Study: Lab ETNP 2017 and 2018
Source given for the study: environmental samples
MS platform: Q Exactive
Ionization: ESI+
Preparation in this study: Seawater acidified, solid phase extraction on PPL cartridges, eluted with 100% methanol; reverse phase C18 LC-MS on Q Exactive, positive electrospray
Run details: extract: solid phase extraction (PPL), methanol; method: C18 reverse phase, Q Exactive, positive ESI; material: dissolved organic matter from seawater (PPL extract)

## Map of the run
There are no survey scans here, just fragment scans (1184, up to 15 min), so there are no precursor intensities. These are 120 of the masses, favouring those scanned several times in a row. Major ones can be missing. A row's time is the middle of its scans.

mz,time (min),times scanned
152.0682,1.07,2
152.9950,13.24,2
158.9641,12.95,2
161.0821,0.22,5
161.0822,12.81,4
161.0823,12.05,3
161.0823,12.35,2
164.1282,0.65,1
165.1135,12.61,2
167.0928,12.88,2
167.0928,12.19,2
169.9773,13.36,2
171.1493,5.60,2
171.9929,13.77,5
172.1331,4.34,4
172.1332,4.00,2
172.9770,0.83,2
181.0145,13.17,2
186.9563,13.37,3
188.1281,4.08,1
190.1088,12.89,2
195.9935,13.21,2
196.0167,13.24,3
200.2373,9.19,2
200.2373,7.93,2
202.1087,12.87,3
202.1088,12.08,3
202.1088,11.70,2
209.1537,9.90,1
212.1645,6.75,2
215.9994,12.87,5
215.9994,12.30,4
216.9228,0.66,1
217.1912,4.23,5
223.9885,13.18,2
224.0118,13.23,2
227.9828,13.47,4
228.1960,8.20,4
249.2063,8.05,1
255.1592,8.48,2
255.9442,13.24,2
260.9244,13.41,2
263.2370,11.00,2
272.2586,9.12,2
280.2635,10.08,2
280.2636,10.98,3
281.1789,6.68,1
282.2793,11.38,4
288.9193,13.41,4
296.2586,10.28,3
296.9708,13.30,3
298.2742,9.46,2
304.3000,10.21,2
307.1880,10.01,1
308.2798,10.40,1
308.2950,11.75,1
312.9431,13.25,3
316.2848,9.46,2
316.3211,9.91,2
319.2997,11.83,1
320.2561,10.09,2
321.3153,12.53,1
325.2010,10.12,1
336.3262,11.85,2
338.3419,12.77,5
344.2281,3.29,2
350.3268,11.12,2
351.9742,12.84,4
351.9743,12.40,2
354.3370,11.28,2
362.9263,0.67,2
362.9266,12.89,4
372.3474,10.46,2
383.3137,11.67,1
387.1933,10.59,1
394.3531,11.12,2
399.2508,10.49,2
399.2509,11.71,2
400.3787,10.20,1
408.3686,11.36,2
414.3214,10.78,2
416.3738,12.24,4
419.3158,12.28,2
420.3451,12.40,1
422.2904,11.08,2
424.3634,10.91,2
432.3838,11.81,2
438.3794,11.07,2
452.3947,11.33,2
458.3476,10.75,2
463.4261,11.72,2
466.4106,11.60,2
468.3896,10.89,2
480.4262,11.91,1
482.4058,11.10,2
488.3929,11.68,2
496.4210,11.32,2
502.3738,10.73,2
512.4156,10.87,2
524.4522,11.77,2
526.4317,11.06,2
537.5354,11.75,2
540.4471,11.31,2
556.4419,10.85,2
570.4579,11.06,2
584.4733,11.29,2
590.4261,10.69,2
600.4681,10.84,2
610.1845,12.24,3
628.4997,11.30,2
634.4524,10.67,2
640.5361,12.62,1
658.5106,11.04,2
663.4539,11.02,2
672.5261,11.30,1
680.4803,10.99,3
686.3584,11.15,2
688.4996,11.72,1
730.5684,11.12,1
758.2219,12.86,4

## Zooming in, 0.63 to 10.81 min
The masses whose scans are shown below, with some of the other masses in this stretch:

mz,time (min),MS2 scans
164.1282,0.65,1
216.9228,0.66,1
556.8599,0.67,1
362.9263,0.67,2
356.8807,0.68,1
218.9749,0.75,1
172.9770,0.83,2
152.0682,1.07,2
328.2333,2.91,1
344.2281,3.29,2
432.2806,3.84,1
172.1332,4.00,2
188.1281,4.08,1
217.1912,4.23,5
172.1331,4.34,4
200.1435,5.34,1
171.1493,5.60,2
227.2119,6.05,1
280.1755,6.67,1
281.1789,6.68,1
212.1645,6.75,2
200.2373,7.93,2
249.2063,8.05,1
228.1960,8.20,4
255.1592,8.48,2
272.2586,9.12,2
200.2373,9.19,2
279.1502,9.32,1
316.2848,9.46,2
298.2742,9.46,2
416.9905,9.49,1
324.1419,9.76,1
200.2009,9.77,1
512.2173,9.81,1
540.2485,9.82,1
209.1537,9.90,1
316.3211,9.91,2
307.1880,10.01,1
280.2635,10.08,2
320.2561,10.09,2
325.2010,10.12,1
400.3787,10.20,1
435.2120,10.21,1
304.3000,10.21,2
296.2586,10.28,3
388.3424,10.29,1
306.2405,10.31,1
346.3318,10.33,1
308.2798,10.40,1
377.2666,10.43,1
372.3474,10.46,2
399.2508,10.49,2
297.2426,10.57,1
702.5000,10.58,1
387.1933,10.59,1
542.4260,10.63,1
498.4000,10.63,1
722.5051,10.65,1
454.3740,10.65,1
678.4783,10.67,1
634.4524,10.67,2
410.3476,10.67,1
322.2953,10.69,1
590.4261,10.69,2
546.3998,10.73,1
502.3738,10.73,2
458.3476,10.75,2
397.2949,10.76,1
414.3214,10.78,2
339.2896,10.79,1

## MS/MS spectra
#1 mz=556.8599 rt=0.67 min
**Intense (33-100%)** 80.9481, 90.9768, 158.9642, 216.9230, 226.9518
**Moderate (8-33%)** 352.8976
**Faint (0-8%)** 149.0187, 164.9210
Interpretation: Reads as inorganic or metal-containing ion.

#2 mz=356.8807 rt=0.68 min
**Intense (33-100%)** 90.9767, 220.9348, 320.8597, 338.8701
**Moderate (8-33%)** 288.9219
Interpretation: Reads as inorganic or metal-containing ion.

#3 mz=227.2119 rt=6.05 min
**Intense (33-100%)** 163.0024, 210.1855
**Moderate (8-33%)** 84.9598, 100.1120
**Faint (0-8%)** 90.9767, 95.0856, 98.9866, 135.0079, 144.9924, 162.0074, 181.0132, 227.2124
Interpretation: Likely formula C13H26N2O ([M+H]+, ion C13H27N2O+).
Peak formulas, by exact mass:
  95.0856 = C7H11+
  100.1120 = C6H14N+
  210.1855 = C13H24NO+ (NH3 lost)
  227.2124 = C13H27N2O+ (precursor)

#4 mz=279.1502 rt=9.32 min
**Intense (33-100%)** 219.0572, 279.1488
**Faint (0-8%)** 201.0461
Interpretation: Ion formula C13H24N2NaOS+; adduct and structure open. Another ion of the same compound would help confirm this.

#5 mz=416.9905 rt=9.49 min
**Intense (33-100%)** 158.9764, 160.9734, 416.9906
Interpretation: Reads as inorganic or metal-containing ion.

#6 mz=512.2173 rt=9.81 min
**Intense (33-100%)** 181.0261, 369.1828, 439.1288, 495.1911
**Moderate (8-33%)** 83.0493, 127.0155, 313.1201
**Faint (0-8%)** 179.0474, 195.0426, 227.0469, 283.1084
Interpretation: Neutral losses: NH3 to 495.1911. Small ions: 83.0493 C5H7O+.

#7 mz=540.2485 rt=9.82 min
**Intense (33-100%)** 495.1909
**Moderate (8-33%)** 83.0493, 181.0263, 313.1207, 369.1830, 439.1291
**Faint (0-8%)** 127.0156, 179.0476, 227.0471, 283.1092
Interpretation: Neutral losses: C2H7N to 495.1909. Small ions: 83.0493 C5H7O+.

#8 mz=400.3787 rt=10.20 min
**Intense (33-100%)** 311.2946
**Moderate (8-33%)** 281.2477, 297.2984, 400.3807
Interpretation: Ion formula C24H50NO3+; adduct and structure open.
Peak formulas, by exact mass:
  311.2946 = C20H39O2+ (C4H11NO lost)
  400.3807 = C24H50NO3+ (precursor)

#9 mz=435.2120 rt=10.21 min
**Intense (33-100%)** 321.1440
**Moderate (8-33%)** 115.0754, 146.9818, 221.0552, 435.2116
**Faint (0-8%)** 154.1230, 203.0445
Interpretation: Likely formula C18H37O8P ([M+Na]+, ion C18H37NaO8P+).
Possible structures for C18H37O8P [M+Na]+ (probability):
  bis(2-butoxyethyl) 2-(4-oxobutoxy)ethyl phosphate, CCCCOCCOP(=O)(OCCOCCCC)OCCOCCCC=O: 11%
  CCCCOCCOP(=O)(OCCOCCCC)OCCOC(=O)CCC (in silico): 8%
  CCCCOCCOP(=O)(OCCOCCCC)OCCOC(=O)C(C)C (in silico): 3%
  not listed: 78%
Peak formulas, by exact mass:
  115.0754 = C6H11O2+
  146.9818 = C2H5NaO4P+
  203.0445 = C6H13NaO4P+
  221.0552 = C6H15NaO5P+
  321.1440 = C12H27NaO6P+
  435.2116 = C18H37NaO8P+ (precursor)

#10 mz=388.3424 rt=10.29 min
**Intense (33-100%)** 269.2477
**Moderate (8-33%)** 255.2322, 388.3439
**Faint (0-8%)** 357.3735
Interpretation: Ion formula C22H46NO4+; adduct and structure open.
Peak formulas, by exact mass:
  255.2322 = C16H31O2+
  269.2477 = C17H33O2+
  388.3439 = C22H46NO4+ (precursor)

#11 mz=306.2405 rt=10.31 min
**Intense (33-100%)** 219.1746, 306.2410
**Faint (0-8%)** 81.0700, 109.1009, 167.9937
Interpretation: Ion formula C17H33NNaO2+; adduct and structure open. Another ion of the same compound would help confirm this.
Peak formulas, by exact mass:
  81.0700 = C6H9+
  109.1009 = C8H13+
  219.1746 = C15H23O+
  306.2410 = C17H33NNaO2+ (precursor)

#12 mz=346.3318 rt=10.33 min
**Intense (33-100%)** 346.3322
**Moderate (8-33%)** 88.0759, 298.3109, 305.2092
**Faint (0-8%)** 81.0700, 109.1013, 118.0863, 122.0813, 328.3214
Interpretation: Ion formula C20H44NO3+; adduct and structure open. Class: Organonitrogen compounds.
Possible structures for C20H44NO3 [M]+ (probability):
  CCCCCCCCCCCCCCCC[N+](O)(CCO)CCO (in silico): 18%
  not listed: 82%
Peak formulas, by exact mass:
  81.0700 = C6H9+
  88.0759 = C4H10NO+
  109.1013 = C8H13+
  118.0863 = C5H12NO2+
  122.0813 = C4H12NO3+
  298.3109 = C19H40NO+ (CH4O2 lost)
  328.3214 = C20H42NO2+ (H2O lost)
  346.3322 = C20H44NO3+ (precursor)

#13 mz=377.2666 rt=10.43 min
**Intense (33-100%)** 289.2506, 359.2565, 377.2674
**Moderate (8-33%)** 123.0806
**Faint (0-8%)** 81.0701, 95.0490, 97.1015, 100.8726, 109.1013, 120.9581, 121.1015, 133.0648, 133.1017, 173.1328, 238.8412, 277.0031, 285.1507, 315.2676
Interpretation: Likely formula C21H38O4 ([M+Na]+, ion C21H38NaO4+).
Possible structures for C21H38O4 [M+Na]+ (probability):
  Rioprostil, CCCCC(C)(O)CC=CC1C(O)CC(=O)C1CCCCCCCO: 12%
  CCCCC(CC)CC(C)=CC1(CC)CC(CC)C(CC(=O)O)OO1: 6%
  not listed: 82%
Peak formulas, by exact mass:
  81.0701 = C6H9+
  95.0490 = C6H7O+
  97.1015 = C7H13+
  109.1013 = C8H13+
  121.1015 = C9H13+
  123.0806 = C8H11O+
  133.0648 = C9H9O+
  133.1017 = C10H13+
  173.1328 = C13H17+
  289.2506 = C18H34NaO+ (C3H4O3 lost)
  359.2565 = C21H36NaO3+ (H2O lost)
  377.2674 = C21H38NaO4+ (precursor)

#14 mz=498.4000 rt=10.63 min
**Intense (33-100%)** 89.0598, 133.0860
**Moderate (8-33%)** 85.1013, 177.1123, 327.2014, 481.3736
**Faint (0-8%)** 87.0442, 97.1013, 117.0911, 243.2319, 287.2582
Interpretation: Tentatively CCCCCCCCCCCOCCOCCOCCOCCOCCOCCOCCO or a related isomer (C25H52O8, [M+NH4]+).
Peak formulas, by exact mass:
  85.1013 = C6H13+
  87.0442 = C4H7O2+
  89.0598 = C4H9O2+
  97.1013 = C7H13+
  117.0911 = C6H13O2+
  133.0860 = C6H13O3+
  177.1123 = C8H17O4+
  243.2319 = C15H31O2+
  327.2014 = C14H31O8+
  481.3736 = C25H53O8+ (NH3 lost)

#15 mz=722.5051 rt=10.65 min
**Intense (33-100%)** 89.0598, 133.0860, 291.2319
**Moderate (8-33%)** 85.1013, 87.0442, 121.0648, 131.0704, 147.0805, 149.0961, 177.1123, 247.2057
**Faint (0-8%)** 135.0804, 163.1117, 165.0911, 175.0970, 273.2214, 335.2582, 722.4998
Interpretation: Tentatively CCCCCCCCCc1ccc(OCCOCCOCCOCCOCCOCCOCCOCCOCCOCCOCCO)cc1 or a related isomer (C37H68O12, [M+NH4]+). Class: Phenol ethers.
Possible structures for C37H68O12 [M+NH4]+ (probability):
  CCCCCCCCCc1ccc(OCCOCCOCCOCCOCCOCCOCCOCCOCCOCCOCCO)cc1: 37%
  CCCCCCC(C)(C)c1ccc(OCCOCCOCCOCCOCCOCCOCCOCCOCCOCCOCCO)cc1: 11%
  CCC(C)CCC(CC)c1ccc(OCCOCCOCCOCCOCCOCCOCCOCCOCCOCCOCCO)cc1: 6%
  not listed: 46%
Peak formulas, by exact mass:
  85.1013 = C6H13+
  87.0442 = C4H7O2+
  89.0598 = C4H9O2+
  121.0648 = C8H9O+
  131.0704 = C6H11O3+
  133.0860 = C6H13O3+
  135.0804 = C9H11O+
  147.0805 = C10H11O+
  149.0961 = C10H13O+
  163.1117 = C11H15O+
  165.0911 = C10H13O2+
  175.0970 = C8H15O4+
  177.1123 = C8H17O4+
  247.2057 = C17H27O+
  273.2214 = C19H29O+
  291.2319 = C19H31O2+
  335.2582 = C21H35O3+
  722.4998 = C37H72NO12+ (precursor)

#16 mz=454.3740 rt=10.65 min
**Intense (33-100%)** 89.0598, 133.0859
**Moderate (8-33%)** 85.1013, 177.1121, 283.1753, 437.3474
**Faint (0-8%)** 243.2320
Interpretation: Tentatively CCCCCCCCCCCOCCOCCOCCOCCOCCOCCO or a related isomer (C23H48O7, [M+NH4]+).
Peak formulas, by exact mass:
  85.1013 = C6H13+
  89.0598 = C4H9O2+
  133.0859 = C6H13O3+
  177.1121 = C8H17O4+
  243.2320 = C15H31O2+
  283.1753 = C12H27O7+
  437.3474 = C23H49O7+ (NH3 lost)

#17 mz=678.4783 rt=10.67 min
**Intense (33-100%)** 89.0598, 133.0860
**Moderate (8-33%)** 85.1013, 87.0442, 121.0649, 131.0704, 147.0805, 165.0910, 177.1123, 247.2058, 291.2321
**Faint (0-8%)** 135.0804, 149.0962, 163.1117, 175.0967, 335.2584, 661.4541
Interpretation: Tentatively CCCCCCCCCc1ccc(OCCOCCOCCOCCOCCOCCOCCOCCOCCOCCO)cc1 or a related isomer (C35H64O11, [M+NH4]+). Class: Phenol ethers.
Possible structures for C35H64O11 [M+NH4]+ (probability):
  CCCCCCCCCc1ccc(OCCOCCOCCOCCOCCOCCOCCOCCOCCOCCO)cc1: 18%
  CCCCCCC(C)(C)c1ccc(OCCOCCOCCOCCOCCOCCOCCOCCOCCOCCO)cc1: 14%
  CC(C)CC(C)CC(C)c1ccc(OCCOCCOCCOCCOCCOCCOCCOCCOCCOCCO)cc1: 6%
  not listed: 62%
Peak formulas, by exact mass:
  85.1013 = C6H13+
  87.0442 = C4H7O2+
  89.0598 = C4H9O2+
  121.0649 = C8H9O+
  131.0704 = C6H11O3+
  133.0860 = C6H13O3+
  135.0804 = C9H11O+
  147.0805 = C10H11O+
  149.0962 = C10H13O+
  163.1117 = C11H15O+
  165.0910 = C10H13O2+
  175.0967 = C8H15O4+
  177.1123 = C8H17O4+
  247.2058 = C17H27O+
  291.2321 = C19H31O2+
  335.2584 = C21H35O3+
  661.4541 = C35H65O11+ (NH3 lost)

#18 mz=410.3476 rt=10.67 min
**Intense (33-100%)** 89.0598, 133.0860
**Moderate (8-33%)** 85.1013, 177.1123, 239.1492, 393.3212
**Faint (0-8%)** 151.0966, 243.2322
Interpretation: Tentatively 2-[2-[2-[2-(2-undecoxyethoxy)ethoxy]ethoxy]ethoxy]ethanol, CCCCCCCCCCCOCCOCCOCCOCCOCCO or a related isomer (C21H44O6, [M+NH4]+). Class: Organooxygen compounds.
Peak formulas, by exact mass:
  85.1013 = C6H13+
  151.0966 = C6H15O4+
  239.1492 = C10H23O6+
  393.3212 = C21H45O6+ (NH3 lost)

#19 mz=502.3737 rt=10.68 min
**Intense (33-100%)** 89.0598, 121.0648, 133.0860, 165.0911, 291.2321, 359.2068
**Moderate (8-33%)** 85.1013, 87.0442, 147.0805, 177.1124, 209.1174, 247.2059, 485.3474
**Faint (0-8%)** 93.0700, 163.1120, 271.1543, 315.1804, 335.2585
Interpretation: Likely formula C27H48O7 ([M+NH4]+, ion C27H52NO7+). Class: Benzene and substituted derivatives.
Possible structures for C27H48O7 [M+NH4]+ (probability):
  CCCCCCC(C)(C)c1ccc(OCCOCCOCCOCCOCCOCCO)cc1: 21%
  CCCCCCCCCc1ccc(OCCOCCOCCOCCOCCOCCO)cc1: 14%
  not listed: 65%
Peak formulas, by exact mass:
  85.1013 = C6H13+
  87.0442 = C4H7O2+
  93.0700 = C7H9+
  121.0648 = C8H9O+
  147.0805 = C10H11O+
  163.1120 = C11H15O+
  165.0911 = C10H13O2+
  209.1174 = C12H17O3+
  247.2059 = C17H27O+
  271.1543 = C14H23O5+
  315.1804 = C16H27O6+
  359.2068 = C18H31O7+
  485.3474 = C27H49O7+ (NH3 lost)

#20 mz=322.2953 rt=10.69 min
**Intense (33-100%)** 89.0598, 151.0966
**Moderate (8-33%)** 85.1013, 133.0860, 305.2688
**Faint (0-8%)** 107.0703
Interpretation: Tentatively 2-[2-(2-undecoxyethoxy)ethoxy]ethanol, CCCCCCCCCCCOCCOCCOCCO or a related isomer (C17H36O4, [M+NH4]+).
Peak formulas, by exact mass:
  85.1013 = C6H13+
  107.0703 = C4H11O3+
  151.0966 = C6H15O4+
  305.2688 = C17H37O4+ (NH3 lost)

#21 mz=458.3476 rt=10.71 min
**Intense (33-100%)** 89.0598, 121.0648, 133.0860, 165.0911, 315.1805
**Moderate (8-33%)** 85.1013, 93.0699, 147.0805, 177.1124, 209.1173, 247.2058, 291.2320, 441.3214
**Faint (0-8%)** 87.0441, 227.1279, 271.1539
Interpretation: Likely formula C25H44O6 ([M+NH4]+, ion C25H48NO6+). Class: Benzene and substituted derivatives.
Possible structures for C25H44O6 [M+NH4]+ (probability):
  CCCCCCC(C)(C)c1ccc(OCCOCCOCCOCCOCCO)cc1: 28%
  CCCCCCCCCc1ccc(OCCOCCOCCOCCOCCO)cc1: 14%
  not listed: 58%
Peak formulas, by exact mass:
  85.1013 = C6H13+
  87.0441 = C4H7O2+
  93.0699 = C7H9+
  121.0648 = C8H9O+
  147.0805 = C10H11O+
  165.0911 = C10H13O2+
  209.1173 = C12H17O3+
  227.1279 = C12H19O4+
  247.2058 = C17H27O+
  271.1539 = C14H23O5+
  315.1805 = C16H27O6+
  441.3214 = C25H45O6+ (NH3 lost)

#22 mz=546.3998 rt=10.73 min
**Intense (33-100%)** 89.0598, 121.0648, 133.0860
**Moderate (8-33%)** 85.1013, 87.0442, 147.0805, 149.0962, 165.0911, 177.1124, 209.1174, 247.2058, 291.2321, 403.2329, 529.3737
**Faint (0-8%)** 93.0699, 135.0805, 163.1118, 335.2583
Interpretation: Tentatively CCCCCCCCCc1ccc(OCCOCCOCCOCCOCCOCCOCCO)cc1 or a related isomer (C29H52O8, [M+NH4]+). Class: Benzene and substituted derivatives.
Possible structures for C29H52O8 [M+NH4]+ (probability):
  CCCCCCCCCc1ccc(OCCOCCOCCOCCOCCOCCOCCO)cc1: 22%
  CCCCCCC(C)(C)c1ccc(OCCOCCOCCOCCOCCOCCOCCO)cc1: 18%
  not listed: 60%
Peak formulas, by exact mass:
  85.1013 = C6H13+
  87.0442 = C4H7O2+
  93.0699 = C7H9+
  121.0648 = C8H9O+
  135.0805 = C9H11O+
  147.0805 = C10H11O+
  149.0962 = C10H13O+
  163.1118 = C11H15O+
  165.0911 = C10H13O2+
  209.1174 = C12H17O3+
  247.2058 = C17H27O+
  291.2321 = C19H31O2+
  403.2329 = C20H35O8+
  529.3737 = C29H53O8+ (NH3 lost)

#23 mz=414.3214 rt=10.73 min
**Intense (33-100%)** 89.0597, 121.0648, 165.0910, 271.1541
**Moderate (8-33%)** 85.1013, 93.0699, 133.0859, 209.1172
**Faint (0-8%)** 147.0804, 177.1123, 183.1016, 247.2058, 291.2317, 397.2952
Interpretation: Likely formula C23H40O5 ([M+NH4]+, ion C23H44NO5+).
Peak formulas, by exact mass:
  85.1013 = C6H13+
  93.0699 = C7H9+
  121.0648 = C8H9O+
  147.0804 = C10H11O+
  165.0910 = C10H13O2+
  183.1016 = C10H15O3+
  209.1172 = C12H17O3+
  271.1541 = C14H23O5+
  397.2952 = C23H41O5+ (NH3 lost)

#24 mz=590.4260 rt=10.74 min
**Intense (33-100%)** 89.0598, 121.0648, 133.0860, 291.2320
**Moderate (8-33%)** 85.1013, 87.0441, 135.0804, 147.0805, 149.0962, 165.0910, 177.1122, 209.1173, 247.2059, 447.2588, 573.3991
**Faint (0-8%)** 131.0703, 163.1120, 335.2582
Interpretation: Tentatively CCCCCCCCCc1ccc(OCCOCCOCCOCCOCCOCCOCCOCCO)cc1 or a related isomer (C31H56O9, [M+NH4]+). Class: Phenol ethers.
Possible structures for C31H56O9 [M+NH4]+ (probability):
  CCCCCCCCCc1ccc(OCCOCCOCCOCCOCCOCCOCCOCCO)cc1: 30%
  CCCCCCC(C)(C)c1ccc(OCCOCCOCCOCCOCCOCCOCCOCCO)cc1: 20%
  not listed: 50%
Peak formulas, by exact mass:
  85.1013 = C6H13+
  87.0441 = C4H7O2+
  121.0648 = C8H9O+
  131.0703 = C6H11O3+
  135.0804 = C9H11O+
  147.0805 = C10H11O+
  149.0962 = C10H13O+
  163.1120 = C11H15O+
  165.0910 = C10H13O2+
  209.1173 = C12H17O3+
  247.2059 = C17H27O+
  291.2320 = C19H31O2+
  447.2588 = C22H39O9+
  573.3991 = C31H57O9+ (NH3 lost)

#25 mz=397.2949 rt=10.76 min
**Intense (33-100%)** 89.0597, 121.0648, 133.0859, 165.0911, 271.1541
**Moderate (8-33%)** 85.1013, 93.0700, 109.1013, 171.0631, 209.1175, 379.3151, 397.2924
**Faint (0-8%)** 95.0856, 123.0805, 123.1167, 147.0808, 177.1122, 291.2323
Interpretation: Appears at about the same time as scan 23, and together they fit one molecule, C23H40O5, as [M+NH4]+ there and [M+H]+ here. That would make the ion C23H41O5+.
Possible structures for C23H40O5 [M+H]+ (probability):
  CCCCCCC(C)(C)c1ccc(OCCOCCOCCOCCO)cc1: 25%
  nonoxynol 4, CCCCCCCCCc1ccc(OCCOCCOCCOCCO)cc1: 19%
  not listed: 56%
Peak formulas, by exact mass:
  85.1013 = C6H13+
  93.0700 = C7H9+
  95.0856 = C7H11+
  109.1013 = C8H13+
  121.0648 = C8H9O+
  123.0805 = C8H11O+
  123.1167 = C9H15+
  147.0808 = C10H11O+
  165.0911 = C10H13O2+
  209.1175 = C12H17O3+
  271.1541 = C14H23O5+
  291.2323 = C19H31O2+
  397.2924 = C23H41O5+ (precursor)

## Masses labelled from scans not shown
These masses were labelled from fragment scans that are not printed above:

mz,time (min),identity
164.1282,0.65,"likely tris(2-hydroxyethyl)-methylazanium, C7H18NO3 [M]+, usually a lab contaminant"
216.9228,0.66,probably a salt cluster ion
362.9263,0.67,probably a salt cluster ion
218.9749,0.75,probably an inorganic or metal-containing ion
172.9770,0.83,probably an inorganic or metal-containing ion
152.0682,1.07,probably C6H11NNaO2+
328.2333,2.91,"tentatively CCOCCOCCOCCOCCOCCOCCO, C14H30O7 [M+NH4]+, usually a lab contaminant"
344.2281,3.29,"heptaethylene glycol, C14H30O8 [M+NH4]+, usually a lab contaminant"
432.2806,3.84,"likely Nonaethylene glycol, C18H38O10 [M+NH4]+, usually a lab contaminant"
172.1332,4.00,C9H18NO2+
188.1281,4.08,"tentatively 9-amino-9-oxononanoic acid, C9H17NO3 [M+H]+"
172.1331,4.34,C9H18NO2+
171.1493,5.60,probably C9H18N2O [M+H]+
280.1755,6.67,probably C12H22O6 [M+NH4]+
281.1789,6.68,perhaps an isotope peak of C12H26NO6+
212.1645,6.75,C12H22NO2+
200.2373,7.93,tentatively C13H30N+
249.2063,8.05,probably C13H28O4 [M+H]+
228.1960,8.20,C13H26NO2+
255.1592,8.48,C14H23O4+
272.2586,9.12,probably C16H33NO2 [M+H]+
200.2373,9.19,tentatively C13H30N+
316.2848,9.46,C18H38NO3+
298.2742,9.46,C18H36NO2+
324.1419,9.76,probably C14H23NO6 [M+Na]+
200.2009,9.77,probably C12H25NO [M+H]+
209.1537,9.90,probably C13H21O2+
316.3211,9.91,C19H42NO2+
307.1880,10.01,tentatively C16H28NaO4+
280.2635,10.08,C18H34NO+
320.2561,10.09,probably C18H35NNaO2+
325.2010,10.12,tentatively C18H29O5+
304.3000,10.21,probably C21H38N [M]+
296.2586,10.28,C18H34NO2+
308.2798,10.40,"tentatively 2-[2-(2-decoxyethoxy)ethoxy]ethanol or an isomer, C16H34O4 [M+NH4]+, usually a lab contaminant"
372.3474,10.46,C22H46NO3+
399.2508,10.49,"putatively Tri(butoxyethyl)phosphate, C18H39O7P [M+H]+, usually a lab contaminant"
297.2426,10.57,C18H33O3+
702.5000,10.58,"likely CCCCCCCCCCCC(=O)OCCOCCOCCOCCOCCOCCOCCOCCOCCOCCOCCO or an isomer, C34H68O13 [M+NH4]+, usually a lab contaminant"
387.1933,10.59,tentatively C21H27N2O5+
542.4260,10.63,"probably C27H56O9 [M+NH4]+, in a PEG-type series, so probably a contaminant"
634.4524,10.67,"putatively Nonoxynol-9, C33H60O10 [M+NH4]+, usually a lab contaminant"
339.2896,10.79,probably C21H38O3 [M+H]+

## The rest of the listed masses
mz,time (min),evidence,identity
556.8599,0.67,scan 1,probably an inorganic or metal-containing ion
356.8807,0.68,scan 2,probably an inorganic or metal-containing ion
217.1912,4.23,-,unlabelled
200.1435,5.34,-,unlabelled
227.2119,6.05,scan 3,probably C13H26N2O [M+H]+
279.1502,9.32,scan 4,probably C13H24N2NaOS+
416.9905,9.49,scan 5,probably an inorganic or metal-containing ion
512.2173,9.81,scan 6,unlabelled
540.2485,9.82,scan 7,unlabelled
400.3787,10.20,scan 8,C24H50NO3+
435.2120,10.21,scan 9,probably C18H37O8P [M+Na]+
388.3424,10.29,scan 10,C22H46NO4+
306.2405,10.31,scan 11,probably C17H33NNaO2+
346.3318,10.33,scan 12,C20H44NO3+
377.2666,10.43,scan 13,probably C21H38O4 [M+Na]+
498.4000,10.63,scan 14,"tentatively CCCCCCCCCCCOCCOCCOCCOCCOCCOCCOCCO or an isomer, C25H52O8 [M+NH4]+, usually a lab contaminant"
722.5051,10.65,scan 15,"tentatively CCCCCCCCCc1ccc(OCCOCCOCCOCCOCCOCCOCCOCCOCCOCCOCCO)cc1 or an isomer, C37H68O12 [M+NH4]+, usually a lab contaminant"
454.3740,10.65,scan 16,"tentatively CCCCCCCCCCCOCCOCCOCCOCCOCCOCCO or an isomer, C23H48O7 [M+NH4]+, usually a lab contaminant"
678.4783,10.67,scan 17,"tentatively CCCCCCCCCc1ccc(OCCOCCOCCOCCOCCOCCOCCOCCOCCOCCO)cc1 or an isomer, C35H64O11 [M+NH4]+, usually a lab contaminant"
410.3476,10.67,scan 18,"tentatively 2-[2-[2-[2-(2-undecoxyethoxy)ethoxy]ethoxy]ethoxy]ethanol or an isomer, C21H44O6 [M+NH4]+, usually a lab contaminant"
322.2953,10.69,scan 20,"tentatively 2-[2-(2-undecoxyethoxy)ethoxy]ethanol or an isomer, C17H36O4 [M+NH4]+, usually a lab contaminant"
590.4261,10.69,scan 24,"tentatively CCCCCCCCCc1ccc(OCCOCCOCCOCCOCCOCCOCCOCCO)cc1 or an isomer, C31H56O9 [M+NH4]+, usually a lab contaminant"
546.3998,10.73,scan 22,"tentatively CCCCCCCCCc1ccc(OCCOCCOCCOCCOCCOCCOCCO)cc1 or an isomer, C29H52O8 [M+NH4]+, usually a lab contaminant"
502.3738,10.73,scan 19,"probably C27H48O7 [M+NH4]+, in a PEG-type series, so probably a contaminant"
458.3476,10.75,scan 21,"probably C25H44O6 [M+NH4]+, in a PEG-type series, so probably a contaminant"
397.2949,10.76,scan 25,probably C23H40O5 [M+H]+
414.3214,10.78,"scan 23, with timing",probably [M+NH4]+ of the molecule that gives 397.2949 (C23H40O5)

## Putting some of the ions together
- At 10.76 min, 2 masses probably come from one molecule, C23H40O5: 397.2949 [M+H]+ and 414.3214 [M+NH4]+.